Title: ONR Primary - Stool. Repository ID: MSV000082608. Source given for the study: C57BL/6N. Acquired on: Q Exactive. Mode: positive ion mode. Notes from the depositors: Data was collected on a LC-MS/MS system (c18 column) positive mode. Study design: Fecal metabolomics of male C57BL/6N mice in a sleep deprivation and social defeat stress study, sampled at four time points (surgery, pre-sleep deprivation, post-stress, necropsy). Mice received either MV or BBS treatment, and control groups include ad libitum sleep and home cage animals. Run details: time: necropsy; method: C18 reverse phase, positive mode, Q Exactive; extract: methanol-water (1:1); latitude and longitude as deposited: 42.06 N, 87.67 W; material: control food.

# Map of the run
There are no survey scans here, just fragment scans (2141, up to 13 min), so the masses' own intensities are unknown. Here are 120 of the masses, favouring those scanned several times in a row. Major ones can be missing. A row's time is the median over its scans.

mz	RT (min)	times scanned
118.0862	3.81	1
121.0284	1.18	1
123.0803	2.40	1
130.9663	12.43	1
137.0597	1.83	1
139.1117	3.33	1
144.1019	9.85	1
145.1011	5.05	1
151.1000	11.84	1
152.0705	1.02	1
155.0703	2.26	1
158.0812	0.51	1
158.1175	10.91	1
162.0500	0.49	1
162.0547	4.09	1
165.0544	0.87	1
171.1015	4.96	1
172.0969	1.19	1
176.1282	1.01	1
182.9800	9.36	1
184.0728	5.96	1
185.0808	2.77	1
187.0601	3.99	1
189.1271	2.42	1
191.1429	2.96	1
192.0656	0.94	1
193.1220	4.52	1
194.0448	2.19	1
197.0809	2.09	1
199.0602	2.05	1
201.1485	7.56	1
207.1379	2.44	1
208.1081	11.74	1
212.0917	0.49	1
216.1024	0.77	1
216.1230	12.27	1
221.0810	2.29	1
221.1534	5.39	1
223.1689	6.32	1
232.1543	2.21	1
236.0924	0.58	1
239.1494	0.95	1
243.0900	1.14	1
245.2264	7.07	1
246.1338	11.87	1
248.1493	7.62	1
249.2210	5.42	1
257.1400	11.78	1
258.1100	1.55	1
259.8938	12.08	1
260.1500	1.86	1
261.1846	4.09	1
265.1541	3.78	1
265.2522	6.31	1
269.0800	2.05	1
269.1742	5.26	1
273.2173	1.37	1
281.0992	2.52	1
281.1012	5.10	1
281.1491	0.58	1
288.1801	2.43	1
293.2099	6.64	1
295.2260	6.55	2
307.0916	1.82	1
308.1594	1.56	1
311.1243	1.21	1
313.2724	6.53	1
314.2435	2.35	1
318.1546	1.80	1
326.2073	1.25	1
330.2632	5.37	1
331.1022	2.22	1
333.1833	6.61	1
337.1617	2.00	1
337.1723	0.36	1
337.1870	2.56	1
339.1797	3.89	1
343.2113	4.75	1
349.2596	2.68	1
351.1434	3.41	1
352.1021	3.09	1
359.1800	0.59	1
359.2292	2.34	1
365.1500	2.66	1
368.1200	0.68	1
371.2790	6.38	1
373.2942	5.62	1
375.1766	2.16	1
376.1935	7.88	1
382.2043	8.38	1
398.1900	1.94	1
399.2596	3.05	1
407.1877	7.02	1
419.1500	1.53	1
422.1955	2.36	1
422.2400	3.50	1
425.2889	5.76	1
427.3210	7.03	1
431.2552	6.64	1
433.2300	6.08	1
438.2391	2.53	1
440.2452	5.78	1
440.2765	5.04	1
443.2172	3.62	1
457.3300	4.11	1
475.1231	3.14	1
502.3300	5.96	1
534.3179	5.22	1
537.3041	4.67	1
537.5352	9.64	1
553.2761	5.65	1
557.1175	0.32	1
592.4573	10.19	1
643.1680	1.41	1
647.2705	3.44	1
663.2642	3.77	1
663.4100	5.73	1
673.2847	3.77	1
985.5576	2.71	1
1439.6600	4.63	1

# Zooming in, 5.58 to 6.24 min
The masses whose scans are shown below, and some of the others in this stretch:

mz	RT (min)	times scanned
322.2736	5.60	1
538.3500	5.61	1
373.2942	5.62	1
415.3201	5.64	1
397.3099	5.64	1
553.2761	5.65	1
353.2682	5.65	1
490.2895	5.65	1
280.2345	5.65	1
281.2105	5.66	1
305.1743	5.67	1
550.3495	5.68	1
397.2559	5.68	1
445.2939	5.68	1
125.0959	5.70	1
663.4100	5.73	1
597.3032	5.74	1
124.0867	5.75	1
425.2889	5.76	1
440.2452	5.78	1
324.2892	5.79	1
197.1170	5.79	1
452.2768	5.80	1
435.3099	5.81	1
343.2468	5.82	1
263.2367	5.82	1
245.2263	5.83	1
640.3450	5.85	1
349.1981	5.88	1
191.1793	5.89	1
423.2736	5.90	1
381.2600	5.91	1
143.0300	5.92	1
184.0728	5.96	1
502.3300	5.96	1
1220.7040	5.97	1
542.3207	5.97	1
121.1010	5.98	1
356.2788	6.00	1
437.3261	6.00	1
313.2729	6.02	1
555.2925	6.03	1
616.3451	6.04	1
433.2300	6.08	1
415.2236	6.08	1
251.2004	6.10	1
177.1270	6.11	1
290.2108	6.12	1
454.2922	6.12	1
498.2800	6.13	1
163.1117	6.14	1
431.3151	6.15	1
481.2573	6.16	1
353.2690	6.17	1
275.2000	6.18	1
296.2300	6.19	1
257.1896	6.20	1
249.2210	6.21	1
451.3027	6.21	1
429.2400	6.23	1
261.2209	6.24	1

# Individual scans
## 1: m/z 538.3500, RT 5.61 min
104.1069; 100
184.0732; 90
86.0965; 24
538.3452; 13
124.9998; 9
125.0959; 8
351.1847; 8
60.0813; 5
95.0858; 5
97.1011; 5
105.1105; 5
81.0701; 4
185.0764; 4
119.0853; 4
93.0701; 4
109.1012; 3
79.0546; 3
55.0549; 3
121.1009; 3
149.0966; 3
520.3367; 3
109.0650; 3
Probably LPC 18:1;O, C26H52NO8P, as [M+H]+. (p = 0.89).
Peak assignments:
60.0813 C3H10N+
86.0965 C5H12N+
95.0858 C7H11+
97.1011 C7H13+
104.1069 C5H14NO+
124.9998 C2H6O4P+
125.0959 C8H13O+
184.0732 C5H15NO4P+
538.3452 precursor

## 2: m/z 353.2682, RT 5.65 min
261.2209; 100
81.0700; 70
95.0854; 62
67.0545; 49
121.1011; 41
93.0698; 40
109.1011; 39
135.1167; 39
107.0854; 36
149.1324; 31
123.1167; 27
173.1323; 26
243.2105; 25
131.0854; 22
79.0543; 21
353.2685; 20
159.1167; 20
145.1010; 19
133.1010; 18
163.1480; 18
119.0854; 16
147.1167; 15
Ion formula C21H37O4+; adduct and structure open. (p = 1.00). Class: Fatty Acyls.
Peak assignments:
67.0545 C5H7+
79.0543 C6H7+
81.0700 C6H9+
93.0698 C7H9+
95.0854 C7H11+
107.0854 C8H11+
109.1011 C8H13+
119.0854 C9H11+
121.1011 C9H13+
123.1167 C9H15+
131.0854 C10H11+
133.1010 C10H13+
135.1167 C10H15+
145.1010 C11H13+
147.1167 C11H15+
149.1324 C11H17+
159.1167 C12H15+
163.1480 C12H19+
173.1323 C13H17+
243.2105 C18H27+
261.2209 C18H29O+ (loss of C3H8O3)
353.2685 precursor

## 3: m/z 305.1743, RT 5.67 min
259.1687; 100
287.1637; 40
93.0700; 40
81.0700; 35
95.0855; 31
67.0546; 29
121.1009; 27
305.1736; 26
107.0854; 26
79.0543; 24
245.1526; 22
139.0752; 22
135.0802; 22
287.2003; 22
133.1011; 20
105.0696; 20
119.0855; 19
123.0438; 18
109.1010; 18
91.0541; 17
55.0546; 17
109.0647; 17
Tentative composition C18H25O4+. (p = 0.56).
Peak assignments:
55.0546 C4H7+
67.0546 C5H7+
79.0543 C6H7+
81.0700 C6H9+
91.0541 C7H7+
93.0700 C7H9+
95.0855 C7H11+
105.0696 C8H9+
107.0854 C8H11+
109.0647 C7H9O+
109.1010 C8H13+
119.0855 C9H11+
121.1009 C9H13+
123.0438 C7H7O2+
133.1011 C10H13+
135.0802 C9H11O+
139.0752 C8H11O2+
245.1526 C16H21O2+ (loss of C2H4O2)
259.1687 C17H23O2+ (loss of CH2O2)
287.1637 C18H23O3+ (loss of H2O)
305.1736 precursor

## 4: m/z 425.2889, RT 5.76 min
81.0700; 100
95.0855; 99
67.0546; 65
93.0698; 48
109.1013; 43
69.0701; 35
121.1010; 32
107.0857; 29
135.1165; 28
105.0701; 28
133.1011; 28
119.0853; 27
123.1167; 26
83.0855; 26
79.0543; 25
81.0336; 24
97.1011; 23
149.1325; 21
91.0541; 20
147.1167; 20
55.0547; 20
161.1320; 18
Ion formula C24H41O6+; adduct and structure open. (p = 1.00).
Peak assignments:
55.0547 C4H7+
67.0546 C5H7+
69.0701 C5H9+
79.0543 C6H7+
81.0336 C5H5O+
81.0700 C6H9+
83.0855 C6H11+
91.0541 C7H7+
93.0698 C7H9+
95.0855 C7H11+
97.1011 C7H13+
105.0701 C8H9+
107.0857 C8H11+
109.1013 C8H13+
119.0853 C9H11+
121.1010 C9H13+
123.1167 C9H15+
133.1011 C10H13+
135.1165 C10H15+
147.1167 C11H15+
149.1325 C11H17+
161.1320 C12H17+

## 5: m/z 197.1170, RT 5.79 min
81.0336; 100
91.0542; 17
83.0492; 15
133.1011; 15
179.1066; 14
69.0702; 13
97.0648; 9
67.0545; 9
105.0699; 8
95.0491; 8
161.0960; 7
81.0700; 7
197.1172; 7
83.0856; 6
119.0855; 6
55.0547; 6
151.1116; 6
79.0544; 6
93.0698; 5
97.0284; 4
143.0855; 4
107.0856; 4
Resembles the [M+H-H2O]+ spectrum of Dihydrojasmonic Acid (CCCCCC1C(=O)CCC1CC(=O)O, m/z 195.1380); the precursor differs by +O -CH2. (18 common, 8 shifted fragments) Ion formula C11H17O3+. The scaffold is a hypothesis.
Peak assignments:
55.0547 C4H7+
67.0545 C5H7+
69.0702 C5H9+
79.0544 C6H7+
81.0336 C5H5O+
81.0700 C6H9+
83.0492 C5H7O+
83.0856 C6H11+
91.0542 C7H7+
93.0698 C7H9+
95.0491 C6H7O+
97.0284 C5H5O2+
97.0648 C6H9O+
105.0699 C8H9+ (loss of C3H8O3)
107.0856 C8H11+ (loss of C3H6O3)
119.0855 C9H11+ (loss of C2H6O3)
133.1011 C10H13+ (loss of CH2O2 + H2O)
151.1116 C10H15O+ (loss of CH2O2)
161.0960 C11H13O+ (loss of 2 H2O)
179.1066 C11H15O2+ (loss of H2O)
197.1172 precursor

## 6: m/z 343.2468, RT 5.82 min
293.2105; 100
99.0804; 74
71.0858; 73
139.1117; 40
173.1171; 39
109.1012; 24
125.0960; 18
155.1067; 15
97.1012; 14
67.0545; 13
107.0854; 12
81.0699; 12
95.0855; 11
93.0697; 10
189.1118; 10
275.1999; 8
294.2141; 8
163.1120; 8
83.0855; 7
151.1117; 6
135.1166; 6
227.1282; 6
Ion C19H35O5+, likely [M+H]+ of C19H34O5; structure open. (p = 0.94). Class: Fatty Acyls.
Peak assignments:
67.0545 C5H7+
71.0858 C5H11+
81.0699 C6H9+
83.0855 C6H11+
93.0697 C7H9+
95.0855 C7H11+
97.1012 C7H13+
99.0804 C6H11O+
107.0854 C8H11+
109.1012 C8H13+
125.0960 C8H13O+
135.1166 C10H15+
139.1117 C9H15O+
151.1117 C10H15O+
155.1067 C9H15O2+
163.1120 C11H15O+
173.1171 C9H17O3+
189.1118 C9H17O4+
227.1282 C12H19O4+
275.1999 C18H27O2+
293.2105 C18H29O3+

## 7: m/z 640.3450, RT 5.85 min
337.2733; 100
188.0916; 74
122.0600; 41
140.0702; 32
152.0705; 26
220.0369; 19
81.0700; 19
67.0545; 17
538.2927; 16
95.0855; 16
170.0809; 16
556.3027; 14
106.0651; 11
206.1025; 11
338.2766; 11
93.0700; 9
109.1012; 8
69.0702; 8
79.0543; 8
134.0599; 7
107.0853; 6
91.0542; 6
Ion C29H55NO12P+, likely [M+H]+ of C29H54NO12P; structure open. (p = 0.92).
Peak assignments:
67.0545 C5H7+
69.0702 C5H9+
79.0543 C6H7+
81.0700 C6H9+
91.0542 C7H7+
93.0700 C7H9+
95.0855 C7H11+
106.0651 C7H8N+
107.0853 C8H11+
109.1012 C8H13+
122.0600 C7H8NO+
134.0599 C8H8NO+
140.0702 C7H10NO2+
152.0705 C8H10NO2+
170.0809 C8H12NO3+
188.0916 C8H14NO4+
206.1025 C8H16NO5+
220.0369 C7H11NO5P+
337.2733 C21H37O3+
538.2927 C28H45NO7P+
556.3027 C28H47NO8P+
Structure candidates for C29H54NO12P [M+H]+, most likely first:
CCCCCC=CCC=CCCCCCCCC(=O)OCC(O)COP(=O)(O)OCCNCC1(O)OCC(O)C(O)C1O (39%)
CCCCCC=CCC=CCCCCCCCC(=O)OC(CO)COP(=O)(O)OCCNCC1(O)OCC(O)C(O)C1O (27%)
Hexosyl LPE 18:2, CCCCCC=CCC=CCCCCCCCC(=O)OC(CO)COP(=O)(O)OCCNC1OC(CO)C(O)C(O)C1O (6%)
something else (28%)

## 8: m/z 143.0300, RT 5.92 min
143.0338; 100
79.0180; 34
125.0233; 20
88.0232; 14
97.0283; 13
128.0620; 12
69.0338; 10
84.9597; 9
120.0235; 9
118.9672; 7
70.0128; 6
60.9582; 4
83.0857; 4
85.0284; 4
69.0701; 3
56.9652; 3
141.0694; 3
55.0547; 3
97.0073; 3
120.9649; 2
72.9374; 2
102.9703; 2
Not annotated.

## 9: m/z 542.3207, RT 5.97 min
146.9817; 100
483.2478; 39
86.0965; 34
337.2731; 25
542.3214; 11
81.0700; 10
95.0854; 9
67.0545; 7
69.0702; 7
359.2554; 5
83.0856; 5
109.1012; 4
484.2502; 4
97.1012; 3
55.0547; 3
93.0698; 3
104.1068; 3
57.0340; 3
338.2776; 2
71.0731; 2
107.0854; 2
Ion formula C26H50NNaO7P+; adduct and structure open. (p = 0.98). Class: Glycerophospholipids.
Peak assignments:
67.0545 C5H7+
69.0702 C5H9+
81.0700 C6H9+
83.0856 C6H11+
86.0965 C5H12N+
95.0854 C7H11+
146.9817 C2H5NaO4P+
337.2731 C21H37O3+
359.2554 C21H36NaO3+
483.2478 C23H41NaO7P+ (loss of C3H9N)
542.3214 precursor

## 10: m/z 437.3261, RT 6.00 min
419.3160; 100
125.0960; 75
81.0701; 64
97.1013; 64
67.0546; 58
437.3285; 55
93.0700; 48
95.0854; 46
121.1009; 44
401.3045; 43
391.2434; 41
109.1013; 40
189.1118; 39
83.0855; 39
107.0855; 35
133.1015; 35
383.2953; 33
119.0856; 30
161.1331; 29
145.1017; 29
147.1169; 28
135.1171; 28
Precursor ion composition C26H45O5+; no structure assigned.
Peak assignments:
67.0546 C5H7+
81.0701 C6H9+
83.0855 C6H11+
93.0700 C7H9+
95.0854 C7H11+
97.1013 C7H13+
107.0855 C8H11+
109.1013 C8H13+
119.0856 C9H11+
121.1009 C9H13+
125.0960 C8H13O+
133.1015 C10H13+
135.1171 C10H15+
145.1017 C11H13+
147.1169 C11H15+
161.1331 C12H17+
189.1118 C9H17O4+
383.2953 C26H39O2+ (loss of 3 H2O)
401.3045 C26H41O3+ (loss of 2 H2O)
419.3160 C26H43O4+ (loss of H2O)
437.3285 precursor

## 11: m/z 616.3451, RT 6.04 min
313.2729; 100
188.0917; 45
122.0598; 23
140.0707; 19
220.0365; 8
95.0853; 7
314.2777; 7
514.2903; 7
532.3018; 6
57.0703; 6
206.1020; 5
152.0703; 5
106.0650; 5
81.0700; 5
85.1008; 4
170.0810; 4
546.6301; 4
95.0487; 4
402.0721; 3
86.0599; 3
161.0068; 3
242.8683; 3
Ion C27H55NO12P+, likely [M+H]+ of C27H54NO12P; structure open. (p = 0.92). Class: Glycerophospholipids.
Peak assignments:
57.0703 C4H9+
81.0700 C6H9+
85.1008 C6H13+
95.0853 C7H11+
106.0650 C7H8N+
122.0598 C7H8NO+
140.0707 C7H10NO2+
152.0703 C8H10NO2+
170.0810 C8H12NO3+
188.0917 C8H14NO4+
206.1020 C8H16NO5+
220.0365 C7H11NO5P+
313.2729 C19H37O3+
532.3018 C26H47NO8P+
Structure candidates for C27H54NO12P [M+H]+, most likely first:
CCCCCCCCCCCCCCCC(=O)OCC(O)COP(=O)(O)OCCNCC1(O)OCC(O)C(O)C1O (24%)
CCCCCCCCCCCCCCCC(=O)OC(CO)COP(=O)(O)OCCNCC1(O)OCC(O)C(O)C1O (9%)
something else (67%)

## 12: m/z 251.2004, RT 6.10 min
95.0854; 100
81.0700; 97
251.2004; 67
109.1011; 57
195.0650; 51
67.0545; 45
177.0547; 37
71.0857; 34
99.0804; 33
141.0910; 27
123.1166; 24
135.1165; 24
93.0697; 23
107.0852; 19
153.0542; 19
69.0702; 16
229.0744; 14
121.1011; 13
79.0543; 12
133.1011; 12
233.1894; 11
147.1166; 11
Ion formula C16H27O2+; adduct and structure open. (p = 1.00).
Peak assignments:
67.0545 C5H7+
69.0702 C5H9+
71.0857 C5H11+
79.0543 C6H7+
81.0700 C6H9+
93.0697 C7H9+
95.0854 C7H11+
99.0804 C6H11O+
107.0852 C8H11+
109.1011 C8H13+
121.1011 C9H13+
123.1166 C9H15+
133.1011 C10H13+
135.1165 C10H15+
141.0910 C8H13O2+
147.1166 C11H15+
233.1894 C16H25O+ (loss of H2O)
251.2004 precursor

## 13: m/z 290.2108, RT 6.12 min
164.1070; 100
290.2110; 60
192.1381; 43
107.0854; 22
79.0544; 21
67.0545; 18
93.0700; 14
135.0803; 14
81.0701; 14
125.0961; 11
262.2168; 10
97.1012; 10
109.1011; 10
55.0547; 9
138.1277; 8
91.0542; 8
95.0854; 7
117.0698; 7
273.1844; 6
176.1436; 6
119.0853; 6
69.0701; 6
Ion formula C18H28NO2+; adduct and structure open. (p = 0.96).
Peak assignments:
55.0547 C4H7+
67.0545 C5H7+
69.0701 C5H9+
79.0544 C6H7+
81.0701 C6H9+
91.0542 C7H7+
93.0700 C7H9+
95.0854 C7H11+
97.1012 C7H13+
107.0854 C8H11+
109.1011 C8H13+
117.0698 C9H9+
119.0853 C9H11+
125.0961 C8H13O+
135.0803 C9H11O+
138.1277 C9H16N+
164.1070 C10H14NO+
176.1436 C12H18N+
192.1381 C12H18NO+ (loss of C6H10O)
262.2168 C17H28NO+ (loss of CO)
273.1844 C18H25O2+ (loss of NH3)
290.2110 precursor

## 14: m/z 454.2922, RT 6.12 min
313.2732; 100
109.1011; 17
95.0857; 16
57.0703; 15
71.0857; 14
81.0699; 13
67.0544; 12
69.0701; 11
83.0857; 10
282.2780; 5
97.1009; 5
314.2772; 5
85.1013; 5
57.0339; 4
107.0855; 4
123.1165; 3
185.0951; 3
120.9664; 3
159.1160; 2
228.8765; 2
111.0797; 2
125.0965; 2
Lipid: LPE 16:0 (C21H44NO7P, [M+H]+).
Peak assignments:
57.0339 C3H5O+
57.0703 C4H9+
67.0544 C5H7+
69.0701 C5H9+
71.0857 C5H11+
81.0699 C6H9+
83.0857 C6H11+
85.1013 C6H13+
95.0857 C7H11+
97.1009 C7H13+
107.0855 C8H11+
109.1011 C8H13+
282.2780 C18H36NO+
313.2732 C19H37O3+

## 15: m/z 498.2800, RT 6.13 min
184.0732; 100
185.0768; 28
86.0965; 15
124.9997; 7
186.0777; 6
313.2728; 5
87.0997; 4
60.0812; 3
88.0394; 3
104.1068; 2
A weak lead: LPS 16:0, C22H44NO9P, [M+H]+. (p = 0.65).
Peak assignments:
86.0965 C5H12N+
124.9997 C2H6O4P+
184.0732 C5H15NO4P+
313.2728 C19H37O3+

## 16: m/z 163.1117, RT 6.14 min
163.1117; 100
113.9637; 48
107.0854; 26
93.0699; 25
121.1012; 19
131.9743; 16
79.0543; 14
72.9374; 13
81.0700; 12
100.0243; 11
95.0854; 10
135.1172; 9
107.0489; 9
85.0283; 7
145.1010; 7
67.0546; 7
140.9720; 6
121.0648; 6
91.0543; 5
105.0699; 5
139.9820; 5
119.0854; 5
Ion formula C11H15O+; adduct and structure open. (p = 1.00).
Peak assignments:
67.0546 C5H7+ (loss of C6H8O)
79.0543 C6H7+ (loss of C5H8O)
81.0700 C6H9+ (loss of C5H6O)
91.0543 C7H7+ (loss of C4H8O)
93.0699 C7H9+ (loss of C4H6O)
95.0854 C7H11+ (loss of C4H4O)
105.0699 C8H9+ (loss of C3H6O)
107.0489 C7H7O+ (loss of C4H8)
107.0854 C8H11+ (loss of C3H4O)
119.0854 C9H11+ (loss of C2H4O)
121.0648 C8H9O+ (loss of C3H6)
121.1012 C9H13+ (loss of C2H2O)
135.1172 C10H15+ (loss of CO)
145.1010 C11H13+ (loss of H2O)
163.1117 precursor

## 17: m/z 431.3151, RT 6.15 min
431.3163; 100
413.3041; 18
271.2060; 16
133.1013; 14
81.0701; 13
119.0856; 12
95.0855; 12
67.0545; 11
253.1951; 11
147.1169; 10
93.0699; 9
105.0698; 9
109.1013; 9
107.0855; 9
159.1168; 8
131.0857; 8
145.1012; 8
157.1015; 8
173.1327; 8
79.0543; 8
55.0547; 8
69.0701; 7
Ion C27H43O4+, likely [M+H]+ of C27H42O4; structure open. (p = 0.82).
Peak assignments:
55.0547 C4H7+
67.0545 C5H7+
69.0701 C5H9+
79.0543 C6H7+
81.0701 C6H9+
93.0699 C7H9+
95.0855 C7H11+
105.0698 C8H9+
107.0855 C8H11+
109.1013 C8H13+
119.0856 C9H11+
131.0857 C10H11+
133.1013 C10H13+
145.1012 C11H13+
147.1169 C11H15+
157.1015 C12H13+
159.1168 C12H15+
173.1327 C13H17+
253.1951 C19H25+
271.2060 C19H27O+
413.3041 C27H41O3+ (loss of H2O)
431.3163 precursor

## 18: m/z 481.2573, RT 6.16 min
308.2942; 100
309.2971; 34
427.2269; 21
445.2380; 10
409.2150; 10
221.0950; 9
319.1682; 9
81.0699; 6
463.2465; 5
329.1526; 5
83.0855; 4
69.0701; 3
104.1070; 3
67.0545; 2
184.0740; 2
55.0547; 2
Tentative composition C29H37O6+. This scan alone may not settle the call. Much of the strong signal is not assigned to this ion.

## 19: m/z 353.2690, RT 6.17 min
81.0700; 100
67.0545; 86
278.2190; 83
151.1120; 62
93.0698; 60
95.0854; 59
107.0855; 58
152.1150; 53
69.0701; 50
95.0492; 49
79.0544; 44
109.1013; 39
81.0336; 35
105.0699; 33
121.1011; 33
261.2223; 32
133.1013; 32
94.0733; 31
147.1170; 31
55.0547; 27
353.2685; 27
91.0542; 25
Ion C21H37O4+, likely [M+H]+ of C21H36O4; structure open. (p = 0.99).
Peak assignments:
55.0547 C4H7+
67.0545 C5H7+
69.0701 C5H9+
79.0544 C6H7+
81.0336 C5H5O+
81.0700 C6H9+
91.0542 C7H7+
93.0698 C7H9+
95.0492 C6H7O+
95.0854 C7H11+
105.0699 C8H9+
107.0855 C8H11+
109.1013 C8H13+
121.1011 C9H13+
133.1013 C10H13+
147.1170 C11H15+
151.1120 C10H15O+
353.2685 precursor

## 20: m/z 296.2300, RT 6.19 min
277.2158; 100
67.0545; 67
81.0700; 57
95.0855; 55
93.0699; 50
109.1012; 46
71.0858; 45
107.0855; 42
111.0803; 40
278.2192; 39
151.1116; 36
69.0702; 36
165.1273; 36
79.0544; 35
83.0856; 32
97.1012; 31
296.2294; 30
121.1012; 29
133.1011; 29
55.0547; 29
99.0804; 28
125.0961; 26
Ion formula C18H31O3+; adduct and structure open. What was isolated is the M+1 isotope of that ion. (p = 0.96)

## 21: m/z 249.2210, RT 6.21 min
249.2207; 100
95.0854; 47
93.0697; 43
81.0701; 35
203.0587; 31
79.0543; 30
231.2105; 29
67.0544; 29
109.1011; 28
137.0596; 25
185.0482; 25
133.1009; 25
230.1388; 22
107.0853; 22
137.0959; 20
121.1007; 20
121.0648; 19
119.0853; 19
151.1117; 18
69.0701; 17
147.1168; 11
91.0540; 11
Ion formula C17H29O+; adduct and structure open. (p = 1.00).
Peak assignments:
67.0544 C5H7+
69.0701 C5H9+
79.0543 C6H7+
81.0701 C6H9+
91.0540 C7H7+
93.0697 C7H9+
95.0854 C7H11+
107.0853 C8H11+
109.1011 C8H13+
119.0853 C9H11+
121.0648 C8H9O+
121.1007 C9H13+
133.1009 C10H13+
137.0959 C9H13O+
147.1168 C11H15+
151.1117 C10H15O+ (loss of C7H14)
231.2105 C17H27+ (loss of H2O)
249.2207 precursor

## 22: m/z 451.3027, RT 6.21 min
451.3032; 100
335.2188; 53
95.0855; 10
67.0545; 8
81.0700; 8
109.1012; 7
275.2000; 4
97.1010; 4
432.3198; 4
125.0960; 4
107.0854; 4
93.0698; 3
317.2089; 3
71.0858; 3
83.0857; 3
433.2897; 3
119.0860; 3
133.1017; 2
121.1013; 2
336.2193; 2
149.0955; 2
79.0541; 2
Tentative composition C24H44NaO6+. (p = 0.50).
Peak assignments:
67.0545 C5H7+
71.0858 C5H11+
81.0700 C6H9+
83.0857 C6H11+
93.0698 C7H9+
95.0855 C7H11+
97.1010 C7H13+
107.0854 C8H11+
109.1012 C8H13+
119.0860 C9H11+
121.1013 C9H13+
125.0960 C8H13O+
133.1017 C10H13+
149.0955 C10H13O+
317.2089 C18H30NaO3+
335.2188 C18H32NaO4+
451.3032 precursor

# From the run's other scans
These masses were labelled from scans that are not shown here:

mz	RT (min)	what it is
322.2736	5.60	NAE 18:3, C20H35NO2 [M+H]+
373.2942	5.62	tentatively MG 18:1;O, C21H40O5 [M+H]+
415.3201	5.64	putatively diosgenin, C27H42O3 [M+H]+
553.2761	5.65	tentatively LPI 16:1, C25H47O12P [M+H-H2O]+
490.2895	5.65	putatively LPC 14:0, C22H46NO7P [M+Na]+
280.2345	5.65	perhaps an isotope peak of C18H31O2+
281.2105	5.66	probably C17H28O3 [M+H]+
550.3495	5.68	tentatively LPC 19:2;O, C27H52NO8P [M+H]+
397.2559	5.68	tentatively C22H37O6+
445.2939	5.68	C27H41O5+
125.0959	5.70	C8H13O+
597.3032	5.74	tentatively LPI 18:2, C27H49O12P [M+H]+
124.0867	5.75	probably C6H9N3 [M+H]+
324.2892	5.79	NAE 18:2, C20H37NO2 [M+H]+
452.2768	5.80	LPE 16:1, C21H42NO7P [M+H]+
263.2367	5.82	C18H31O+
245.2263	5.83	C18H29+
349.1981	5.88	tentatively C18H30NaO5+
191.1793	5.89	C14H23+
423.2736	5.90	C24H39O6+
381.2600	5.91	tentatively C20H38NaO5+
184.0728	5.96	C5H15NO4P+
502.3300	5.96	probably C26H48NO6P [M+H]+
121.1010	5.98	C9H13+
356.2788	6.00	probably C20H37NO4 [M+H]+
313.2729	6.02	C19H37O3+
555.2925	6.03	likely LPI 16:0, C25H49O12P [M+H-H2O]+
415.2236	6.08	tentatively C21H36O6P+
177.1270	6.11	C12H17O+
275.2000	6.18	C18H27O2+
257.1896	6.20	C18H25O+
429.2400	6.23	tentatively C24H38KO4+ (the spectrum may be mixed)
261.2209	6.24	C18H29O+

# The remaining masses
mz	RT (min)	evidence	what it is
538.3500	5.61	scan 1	likely LPC 18:1;O, C26H52NO8P [M+H]+
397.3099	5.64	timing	probably [M+H-H2O]+ of the molecule that gives 415.3201 (putatively diosgenin)
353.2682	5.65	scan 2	C21H37O4+
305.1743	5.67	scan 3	tentatively C18H25O4+
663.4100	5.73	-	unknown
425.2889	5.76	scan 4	C24H41O6+
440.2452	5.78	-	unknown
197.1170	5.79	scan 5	C11H17O3+
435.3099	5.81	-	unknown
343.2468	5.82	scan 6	probably C19H34O5 [M+H]+
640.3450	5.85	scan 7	probably C29H54NO12P [M+H]+
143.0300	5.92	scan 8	unknown
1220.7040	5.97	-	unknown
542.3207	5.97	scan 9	C26H50NNaO7P+
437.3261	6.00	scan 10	C26H45O5+
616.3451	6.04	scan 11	probably C27H54NO12P [M+H]+
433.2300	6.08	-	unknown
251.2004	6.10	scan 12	C16H27O2+
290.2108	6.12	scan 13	C18H28NO2+
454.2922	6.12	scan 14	LPE 16:0, C21H44NO7P [M+H]+
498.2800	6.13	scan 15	tentatively LPS 16:0, C22H44NO9P [M+H]+
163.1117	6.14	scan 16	C11H15O+
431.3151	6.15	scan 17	probably C27H42O4 [M+H]+
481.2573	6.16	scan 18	tentatively C29H37O6+ (the spectrum may be mixed)
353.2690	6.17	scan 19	probably C21H36O4 [M+H]+
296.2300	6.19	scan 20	perhaps an isotope peak of C18H31O3+
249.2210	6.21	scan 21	C17H29O+
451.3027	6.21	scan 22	tentatively C24H44NaO6+

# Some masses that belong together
- At 5.64 min, 2 masses probably come from one molecule, putatively diosgenin (C27H42O3): 415.3201 [M+H]+ and 397.3099 [M+H-H2O]+.